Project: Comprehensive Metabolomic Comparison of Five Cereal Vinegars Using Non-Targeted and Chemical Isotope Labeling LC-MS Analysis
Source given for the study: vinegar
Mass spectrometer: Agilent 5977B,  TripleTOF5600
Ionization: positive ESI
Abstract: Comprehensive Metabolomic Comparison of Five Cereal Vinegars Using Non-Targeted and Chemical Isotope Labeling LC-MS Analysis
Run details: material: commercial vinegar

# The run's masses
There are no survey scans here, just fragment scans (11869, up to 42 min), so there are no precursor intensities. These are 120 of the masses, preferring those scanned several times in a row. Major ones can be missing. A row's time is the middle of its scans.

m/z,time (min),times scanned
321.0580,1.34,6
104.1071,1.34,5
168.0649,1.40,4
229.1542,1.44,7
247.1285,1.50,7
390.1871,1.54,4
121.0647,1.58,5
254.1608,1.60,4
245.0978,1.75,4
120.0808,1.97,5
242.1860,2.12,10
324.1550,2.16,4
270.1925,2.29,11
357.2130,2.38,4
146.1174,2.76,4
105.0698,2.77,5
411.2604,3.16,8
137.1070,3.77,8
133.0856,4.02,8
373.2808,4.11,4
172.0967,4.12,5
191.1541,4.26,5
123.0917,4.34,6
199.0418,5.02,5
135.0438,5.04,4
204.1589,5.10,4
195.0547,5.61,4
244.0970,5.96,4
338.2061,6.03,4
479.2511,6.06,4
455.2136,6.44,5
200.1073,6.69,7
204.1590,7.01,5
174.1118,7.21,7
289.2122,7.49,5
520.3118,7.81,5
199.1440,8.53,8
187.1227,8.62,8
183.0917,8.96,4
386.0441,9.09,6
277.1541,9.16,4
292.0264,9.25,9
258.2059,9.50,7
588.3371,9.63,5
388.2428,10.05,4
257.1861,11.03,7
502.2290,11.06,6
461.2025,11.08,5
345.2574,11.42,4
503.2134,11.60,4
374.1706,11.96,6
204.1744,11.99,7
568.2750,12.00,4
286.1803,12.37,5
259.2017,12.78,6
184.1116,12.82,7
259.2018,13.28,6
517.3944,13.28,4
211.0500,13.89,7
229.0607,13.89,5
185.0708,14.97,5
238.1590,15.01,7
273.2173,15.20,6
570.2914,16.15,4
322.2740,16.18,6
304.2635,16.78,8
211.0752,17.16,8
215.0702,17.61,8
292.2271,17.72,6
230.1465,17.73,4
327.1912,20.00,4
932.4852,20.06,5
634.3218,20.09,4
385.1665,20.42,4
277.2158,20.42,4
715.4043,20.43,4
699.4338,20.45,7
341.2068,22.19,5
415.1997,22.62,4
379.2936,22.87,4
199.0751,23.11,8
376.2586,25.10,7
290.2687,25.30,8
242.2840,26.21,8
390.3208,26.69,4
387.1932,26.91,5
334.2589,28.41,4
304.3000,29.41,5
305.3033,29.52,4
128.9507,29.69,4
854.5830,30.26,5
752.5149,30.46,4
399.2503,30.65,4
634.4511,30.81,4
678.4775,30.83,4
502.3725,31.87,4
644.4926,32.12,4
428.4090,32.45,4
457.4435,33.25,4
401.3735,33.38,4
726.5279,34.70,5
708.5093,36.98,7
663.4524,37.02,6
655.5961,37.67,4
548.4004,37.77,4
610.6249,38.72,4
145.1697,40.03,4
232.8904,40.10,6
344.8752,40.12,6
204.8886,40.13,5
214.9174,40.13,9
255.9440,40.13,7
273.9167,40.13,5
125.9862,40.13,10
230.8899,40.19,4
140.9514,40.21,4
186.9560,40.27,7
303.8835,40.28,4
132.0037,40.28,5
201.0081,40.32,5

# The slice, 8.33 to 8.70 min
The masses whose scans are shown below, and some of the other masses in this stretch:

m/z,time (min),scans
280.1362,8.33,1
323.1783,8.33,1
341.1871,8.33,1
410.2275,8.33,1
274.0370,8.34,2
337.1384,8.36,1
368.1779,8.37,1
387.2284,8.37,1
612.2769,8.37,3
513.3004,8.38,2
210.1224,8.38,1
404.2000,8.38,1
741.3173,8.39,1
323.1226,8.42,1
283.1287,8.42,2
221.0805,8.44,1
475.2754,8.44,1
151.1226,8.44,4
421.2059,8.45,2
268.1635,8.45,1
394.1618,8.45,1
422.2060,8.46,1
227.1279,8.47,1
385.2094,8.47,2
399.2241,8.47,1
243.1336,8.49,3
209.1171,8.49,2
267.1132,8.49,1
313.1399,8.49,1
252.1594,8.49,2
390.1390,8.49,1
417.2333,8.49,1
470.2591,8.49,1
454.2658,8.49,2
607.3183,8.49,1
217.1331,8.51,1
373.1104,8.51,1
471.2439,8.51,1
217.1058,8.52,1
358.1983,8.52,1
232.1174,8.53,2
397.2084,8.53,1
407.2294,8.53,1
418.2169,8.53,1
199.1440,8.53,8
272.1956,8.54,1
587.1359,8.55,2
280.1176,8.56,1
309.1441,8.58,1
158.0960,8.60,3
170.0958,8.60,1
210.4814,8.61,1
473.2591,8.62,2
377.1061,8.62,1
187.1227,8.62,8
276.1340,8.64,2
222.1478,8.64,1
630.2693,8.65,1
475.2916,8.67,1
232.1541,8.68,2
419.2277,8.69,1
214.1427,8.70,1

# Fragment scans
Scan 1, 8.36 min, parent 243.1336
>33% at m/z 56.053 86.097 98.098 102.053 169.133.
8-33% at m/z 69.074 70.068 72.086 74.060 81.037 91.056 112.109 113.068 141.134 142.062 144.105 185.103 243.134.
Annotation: Ion formula C11H19N2O4+; adduct and structure open. This scan alone may not settle the call. Some main peaks are unassigned, so the spectrum may be mixed.

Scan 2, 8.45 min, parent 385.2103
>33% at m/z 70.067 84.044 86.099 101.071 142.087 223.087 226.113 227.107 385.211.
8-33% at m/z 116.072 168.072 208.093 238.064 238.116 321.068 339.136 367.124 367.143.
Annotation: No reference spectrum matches. Formula: undetermined. By mass alone: 142.087 C7H12NO2+, 101.071 C4H9N2O+.

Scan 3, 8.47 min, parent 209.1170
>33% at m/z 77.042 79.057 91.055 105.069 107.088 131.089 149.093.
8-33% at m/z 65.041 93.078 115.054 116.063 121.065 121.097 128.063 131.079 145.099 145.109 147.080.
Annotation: Ion formula C12H17O3+; adduct and structure open. Some main peaks are unassigned, so the spectrum may be mixed.

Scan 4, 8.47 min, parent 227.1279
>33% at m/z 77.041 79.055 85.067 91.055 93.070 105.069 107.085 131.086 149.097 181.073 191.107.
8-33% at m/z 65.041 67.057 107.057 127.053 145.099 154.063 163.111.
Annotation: Likely formula C12H18O4 ([M+H]+, ion C12H19O4+). Estimated probability 0.92.
Possible structures for C12H18O4 [M+H]+ (probability): 12-hydroxyjasmonic acid, O=C(O)CC1CCC(=O)C1CC=CCCO, p=0.43; 4'-hydroxyjasmonic acid, CC(O)C=CCC1C(=O)CCC1CC(=O)O, p=0.08; 8-hydroxyjasmonic acid, CCC=CC(O)C1C(=O)CCC1CC(=O)O, p=0.04; none of these, p=0.45
Peak formulas, by exact mass: 79.055 C6H7+; 91.055 C7H7+; 93.070 C7H9+; 105.069 C8H9+; 107.085 C8H11+; 127.053 C10H7+; 131.086 C10H11+; 149.097 C10H13O+; 163.111 C11H15O+; 191.107 C12H15O2+

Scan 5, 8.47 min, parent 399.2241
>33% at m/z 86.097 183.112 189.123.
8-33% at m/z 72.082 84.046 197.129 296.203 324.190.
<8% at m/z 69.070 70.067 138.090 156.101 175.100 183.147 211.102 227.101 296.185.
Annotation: Likely formula C18H30N4O6 ([M+H]+, ion C18H31N4O6+). Estimated probability 0.85.
Peak formulas, by exact mass: 69.070 C5H9+; 72.082 C4H10N+; 86.097 C5H12N+; 156.101 C8H14NO2+; 183.112 C9H15N2O2+; 189.123 C8H17N2O3+; 197.129 C10H17N2O2+; 227.101 C10H15N2O4+; 296.185 C16H26NO4+; 324.190 C16H26N3O4+

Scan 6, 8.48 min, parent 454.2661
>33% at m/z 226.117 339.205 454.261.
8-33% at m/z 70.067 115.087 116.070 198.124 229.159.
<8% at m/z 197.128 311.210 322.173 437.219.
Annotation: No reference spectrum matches. Formula: undetermined. By mass alone: 116.070 C5H10NO2+, 115.087 C5H11N2O+.

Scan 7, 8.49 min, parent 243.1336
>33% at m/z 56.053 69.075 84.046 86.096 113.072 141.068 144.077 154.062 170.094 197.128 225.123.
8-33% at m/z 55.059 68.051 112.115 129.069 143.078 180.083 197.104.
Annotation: Likely formula C11H18N2O4 ([M+H]+, ion C11H19N2O4+).

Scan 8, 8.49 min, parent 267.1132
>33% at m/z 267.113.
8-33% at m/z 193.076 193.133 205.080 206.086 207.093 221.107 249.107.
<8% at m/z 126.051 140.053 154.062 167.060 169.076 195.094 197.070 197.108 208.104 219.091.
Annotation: Likely formula C16H14N2O2 ([M+H]+, ion C16H15N2O2+). Estimated probability 0.91.
Peak formulas, by exact mass: 167.060 C11H7N2+; 169.076 C11H9N2+; 193.076 C13H9N2+; 197.070 C12H9N2O+; 197.108 C13H13N2+; 207.093 C14H11N2+; 219.091 C15H11N2+; 221.107 C15H13N2+; 267.113 C16H15N2O2+ precursor

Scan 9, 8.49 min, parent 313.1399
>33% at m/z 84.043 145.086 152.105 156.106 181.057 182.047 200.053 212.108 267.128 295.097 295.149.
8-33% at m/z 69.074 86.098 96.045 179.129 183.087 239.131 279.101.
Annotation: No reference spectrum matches. Formula: undetermined. By mass alone: 86.098 C5H12N+.

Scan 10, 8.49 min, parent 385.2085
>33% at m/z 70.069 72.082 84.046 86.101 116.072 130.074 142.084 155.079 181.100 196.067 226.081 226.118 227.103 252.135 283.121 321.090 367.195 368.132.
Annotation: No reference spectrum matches. Formula: undetermined. By mass alone: 116.072 C5H10NO2+, 72.082 C4H10N+.

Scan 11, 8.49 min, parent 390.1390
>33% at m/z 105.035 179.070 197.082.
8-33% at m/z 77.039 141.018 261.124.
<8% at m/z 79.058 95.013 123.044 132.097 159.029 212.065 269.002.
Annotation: Likely formula C16H20O10 ([M+NH4]+, ion C16H24NO10+). Estimated probability 0.95.
Peak formulas, by exact mass: 77.039 C6H5+; 95.013 C5H3O2+; 123.044 C7H7O2+; 141.018 C6H5O4+; 159.029 C6H7O5+; 179.070 C10H11O3+; 197.082 C10H13O4+

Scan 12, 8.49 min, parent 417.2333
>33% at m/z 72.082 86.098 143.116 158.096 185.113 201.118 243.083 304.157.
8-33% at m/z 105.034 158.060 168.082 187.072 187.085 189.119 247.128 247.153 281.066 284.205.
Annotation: Ion formula probably C18H33N4O7+. This ion alone may not settle the call. Estimated probability 0.87.
Peak formulas, by exact mass: 72.082 C4H10N+; 105.034 C7H5O+; 158.060 C10H8NO+; 158.096 C11H12N+; 168.082 C12H10N+; 187.072 C7H11N2O4+; 247.128 C10H19N2O5+; 247.153 C12H23O5+

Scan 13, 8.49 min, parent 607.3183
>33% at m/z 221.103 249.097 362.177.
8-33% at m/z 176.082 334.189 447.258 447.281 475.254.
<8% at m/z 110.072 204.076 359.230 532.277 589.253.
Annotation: Likely formula C27H42N8O8 ([M+H]+, ion C27H43N8O8+). Estimated probability 0.91.
Peak formulas, by exact mass: 110.072 C5H8N3+; 176.082 C9H10N3O+; 204.076 C10H10N3O2+; 362.177 C12H24N7O6+; 532.277 C26H38N5O7+

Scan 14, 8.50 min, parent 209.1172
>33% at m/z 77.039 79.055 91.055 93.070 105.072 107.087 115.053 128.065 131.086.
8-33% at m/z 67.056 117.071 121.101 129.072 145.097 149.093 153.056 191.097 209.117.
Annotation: Ion formula C12H17O3+; adduct and structure open. Estimated probability 1.00.
Peak formulas, by exact mass: 77.039 C6H5+; 79.055 C6H7+; 91.055 C7H7+; 93.070 C7H9+; 115.053 C9H7+; 117.071 C9H9+; 121.101 C9H13+; 131.086 C10H11+; 209.117 C12H17O3+ precursor

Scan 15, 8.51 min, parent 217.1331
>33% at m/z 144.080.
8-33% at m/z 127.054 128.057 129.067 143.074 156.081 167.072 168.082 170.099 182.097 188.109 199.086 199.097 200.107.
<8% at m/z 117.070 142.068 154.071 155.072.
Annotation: Likely formula C13H16N2O ([M+H]+, ion C13H17N2O+). Estimated probability 0.96.
Peak formulas, by exact mass: 117.070 C9H9+; 127.054 C10H7+; 144.080 C10H10N+; 156.081 C11H10N+; 168.082 C12H10N+; 182.097 C13H12N+; 200.107 C13H14NO+

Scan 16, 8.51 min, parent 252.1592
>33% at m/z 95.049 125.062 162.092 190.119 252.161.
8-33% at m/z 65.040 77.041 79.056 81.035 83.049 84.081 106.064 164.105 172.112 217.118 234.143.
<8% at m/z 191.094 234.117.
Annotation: Likely formula C14H21NO3 ([M+H]+, ion C14H22NO3+). Estimated probability 0.82.
Peak formulas, by exact mass: 83.049 C5H7O+; 84.081 C5H10N+; 95.049 C6H7O+; 162.092 C10H12NO+; 172.112 C12H14N+; 252.161 C14H22NO3+ precursor

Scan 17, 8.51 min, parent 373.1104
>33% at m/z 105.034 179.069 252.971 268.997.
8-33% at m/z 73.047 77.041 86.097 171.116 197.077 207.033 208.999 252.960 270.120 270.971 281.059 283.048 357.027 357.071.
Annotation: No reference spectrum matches. Formula: undetermined. By mass alone: 86.097 C5H12N+.

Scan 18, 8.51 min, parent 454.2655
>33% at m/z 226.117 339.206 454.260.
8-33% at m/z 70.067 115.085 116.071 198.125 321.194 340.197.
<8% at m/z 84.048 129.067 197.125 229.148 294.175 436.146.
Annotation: Likely formula C21H35N5O6 ([M+H]+, ion C21H36N5O6+). Estimated probability 0.99. Class: Polypeptides.
Possible structures for C21H35N5O6 [M+H]+ (probability): CCC(C)C(NC(=O)C(CCC(N)=O)NC(=O)C1CCCN1)C(=O)N1CCCC1C(=O)O (in silico), p=0.06; CC(C)CC(NC(=O)C(CCC(N)=O)NC(=O)C1CCCN1)C(=O)N1CCCC1C(=O)O (in silico), p=0.06; none of these, p=0.88
Peak formulas, by exact mass: 116.071 C5H10NO2+; 129.067 C5H9N2O2+; 197.125 C5H17N4O4+; 226.117 C10H16N3O3+; 294.175 C10H24N5O5+; 340.197 C15H26N5O4+

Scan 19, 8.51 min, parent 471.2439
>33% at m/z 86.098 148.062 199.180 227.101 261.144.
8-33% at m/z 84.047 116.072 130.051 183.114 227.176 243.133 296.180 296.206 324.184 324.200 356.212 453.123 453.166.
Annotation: Ion formula C21H35N4O8+; adduct and structure open. Estimated probability 0.97.
Peak formulas, by exact mass: 86.098 C5H12N+; 116.072 C5H10NO2+; 130.051 C5H8NO3+; 148.062 C5H10NO4+; 183.114 C9H15N2O2+; 199.180 C11H23N2O+; 227.176 C12H23N2O2+; 243.133 C11H19N2O4+; 261.144 C11H21N2O5+; 296.180 C11H26N3O6+; 296.206 C13H30NO6+

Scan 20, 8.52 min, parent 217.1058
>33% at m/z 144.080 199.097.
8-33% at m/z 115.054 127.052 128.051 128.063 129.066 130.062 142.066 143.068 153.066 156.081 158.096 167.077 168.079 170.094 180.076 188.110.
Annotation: Ion formula probably C13H14NO2+. What was isolated is the M+1 isotope of that ion.

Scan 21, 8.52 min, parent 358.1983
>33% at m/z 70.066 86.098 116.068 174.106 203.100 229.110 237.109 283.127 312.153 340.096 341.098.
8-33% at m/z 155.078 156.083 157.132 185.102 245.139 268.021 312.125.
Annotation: Ion formula probably C16H28N3O6+. This spectrum alone may not be enough to confirm it.

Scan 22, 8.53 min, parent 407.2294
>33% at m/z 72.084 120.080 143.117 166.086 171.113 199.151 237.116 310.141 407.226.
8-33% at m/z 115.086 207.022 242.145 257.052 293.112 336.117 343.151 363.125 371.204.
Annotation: Ion formula probably C20H31N4O5+. Estimated probability 0.57.
Possible structures for C20H30N4O5 [M+H]+ (probability): CC(NC(=O)C(C)NC(=O)C(N)C(C)C)C(=O)NC(Cc1ccccc1)C(=O)O, p=0.20; CC(N)C(=O)NC(C(=O)NC(C)C(=O)NC(Cc1ccccc1)C(=O)O)C(C)C, p=0.13; none of these, p=0.67
Peak formulas, by exact mass: 115.086 C5H11N2O+; 120.080 C8H10N+; 143.117 C7H15N2O+; 166.086 C9H12NO2+; 171.113 C8H15N2O2+; 293.112 C14H17N2O5+; 310.141 C14H20N3O5+; 407.226 C20H31N4O5+ precursor

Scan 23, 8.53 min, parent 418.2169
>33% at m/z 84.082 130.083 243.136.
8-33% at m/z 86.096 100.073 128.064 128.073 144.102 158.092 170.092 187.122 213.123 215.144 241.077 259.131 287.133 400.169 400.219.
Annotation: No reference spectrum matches. Formula: undetermined. By mass alone: 86.096 C5H12N+, 84.082 C5H10N+.

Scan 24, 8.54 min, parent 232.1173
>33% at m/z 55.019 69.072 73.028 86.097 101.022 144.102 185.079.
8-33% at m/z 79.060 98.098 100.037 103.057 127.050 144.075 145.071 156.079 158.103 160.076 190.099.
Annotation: Likely formula C10H17NO5 ([M+H]+, ion C10H18NO5+).

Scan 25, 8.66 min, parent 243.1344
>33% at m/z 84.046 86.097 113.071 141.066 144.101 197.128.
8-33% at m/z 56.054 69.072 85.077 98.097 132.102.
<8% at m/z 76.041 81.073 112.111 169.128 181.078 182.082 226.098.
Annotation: Ion formula probably C11H19N2O4+. May be an in-source fragment. Estimated probability 0.82.
Peak formulas, by exact mass: 85.077 C4H9N2+; 86.097 C5H12N+; 98.097 C6H12N+; 112.111 C7H14N+; 113.071 C5H9N2O+; 132.102 C6H14NO2+; 141.066 C6H9N2O2+; 144.101 C7H14NO2+; 182.082 C9H12NO3+; 197.128 C10H17N2O2+

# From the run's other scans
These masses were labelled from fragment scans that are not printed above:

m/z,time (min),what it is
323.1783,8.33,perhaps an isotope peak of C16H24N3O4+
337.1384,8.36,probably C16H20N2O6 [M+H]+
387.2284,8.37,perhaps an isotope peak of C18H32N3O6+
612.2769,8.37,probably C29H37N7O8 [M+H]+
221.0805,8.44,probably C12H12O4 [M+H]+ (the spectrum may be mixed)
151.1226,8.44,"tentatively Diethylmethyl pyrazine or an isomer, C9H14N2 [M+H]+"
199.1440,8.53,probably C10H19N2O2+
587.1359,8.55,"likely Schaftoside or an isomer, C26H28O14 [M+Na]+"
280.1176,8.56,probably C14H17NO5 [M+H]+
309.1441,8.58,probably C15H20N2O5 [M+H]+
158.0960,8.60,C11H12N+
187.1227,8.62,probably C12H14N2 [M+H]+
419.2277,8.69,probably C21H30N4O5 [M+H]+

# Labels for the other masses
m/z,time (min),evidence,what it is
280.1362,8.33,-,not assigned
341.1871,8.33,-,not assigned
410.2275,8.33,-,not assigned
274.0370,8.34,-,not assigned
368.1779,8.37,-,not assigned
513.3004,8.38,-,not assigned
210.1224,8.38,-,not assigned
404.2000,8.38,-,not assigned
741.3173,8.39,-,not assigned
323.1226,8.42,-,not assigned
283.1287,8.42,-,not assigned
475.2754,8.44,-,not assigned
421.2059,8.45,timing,probably [M+Na]+ of the molecule that gives 399.2241 (C18H30N4O6)
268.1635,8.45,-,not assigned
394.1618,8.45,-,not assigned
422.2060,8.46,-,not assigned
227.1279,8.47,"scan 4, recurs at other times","probably C12H18O4 [M+H]+ (perhaps background, or a peak's tail)"
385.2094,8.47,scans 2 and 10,not assigned
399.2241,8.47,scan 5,probably C18H30N4O6 [M+H]+
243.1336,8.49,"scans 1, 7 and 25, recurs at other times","probably C11H18N2O4 [M+H]+ (perhaps background, or a peak's tail)"
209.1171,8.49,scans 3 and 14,probably C12H17O3+ (the spectrum may be mixed)
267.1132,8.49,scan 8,probably C16H14N2O2 [M+H]+
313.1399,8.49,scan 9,not assigned
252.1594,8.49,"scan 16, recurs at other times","probably C14H21NO3 [M+H]+ (perhaps background, or a peak's tail)"
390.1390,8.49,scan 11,probably C16H20O10 [M+NH4]+
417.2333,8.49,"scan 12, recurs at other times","tentatively C18H33N4O7+ (perhaps background, or a peak's tail)"
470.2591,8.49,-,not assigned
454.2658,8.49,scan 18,probably C21H35N5O6 [M+H]+
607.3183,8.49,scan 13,probably C27H42N8O8 [M+H]+
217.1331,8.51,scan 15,probably C13H16N2O [M+H]+
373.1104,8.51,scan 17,not assigned
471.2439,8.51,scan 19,C21H35N4O8+
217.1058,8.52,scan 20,perhaps an isotope peak of C13H14NO2+
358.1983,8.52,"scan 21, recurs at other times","tentatively C16H28N3O6+ (perhaps background, or a peak's tail)"
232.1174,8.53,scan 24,probably C10H17NO5 [M+H]+
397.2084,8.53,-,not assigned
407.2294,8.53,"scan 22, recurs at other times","tentatively C20H31N4O5+ (perhaps background, or a peak's tail)"
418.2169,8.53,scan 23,not assigned
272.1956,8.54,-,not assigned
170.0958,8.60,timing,probably [M+H-NH3]+ of the molecule that gives 187.1227 (C12H14N2)
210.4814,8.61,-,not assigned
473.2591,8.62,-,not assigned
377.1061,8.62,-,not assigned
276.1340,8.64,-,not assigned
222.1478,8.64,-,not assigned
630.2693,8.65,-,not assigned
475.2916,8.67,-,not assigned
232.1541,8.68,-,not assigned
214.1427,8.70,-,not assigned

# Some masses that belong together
- At 8.47 min, 2 masses probably come from one molecule, C18H30N4O6: 399.2241 [M+H]+ and 421.2059 [M+Na]+.
- At 8.62 min, 2 masses probably come from one molecule, C12H14N2: 187.1227 [M+H]+ and 170.0958 [M+H-NH3]+.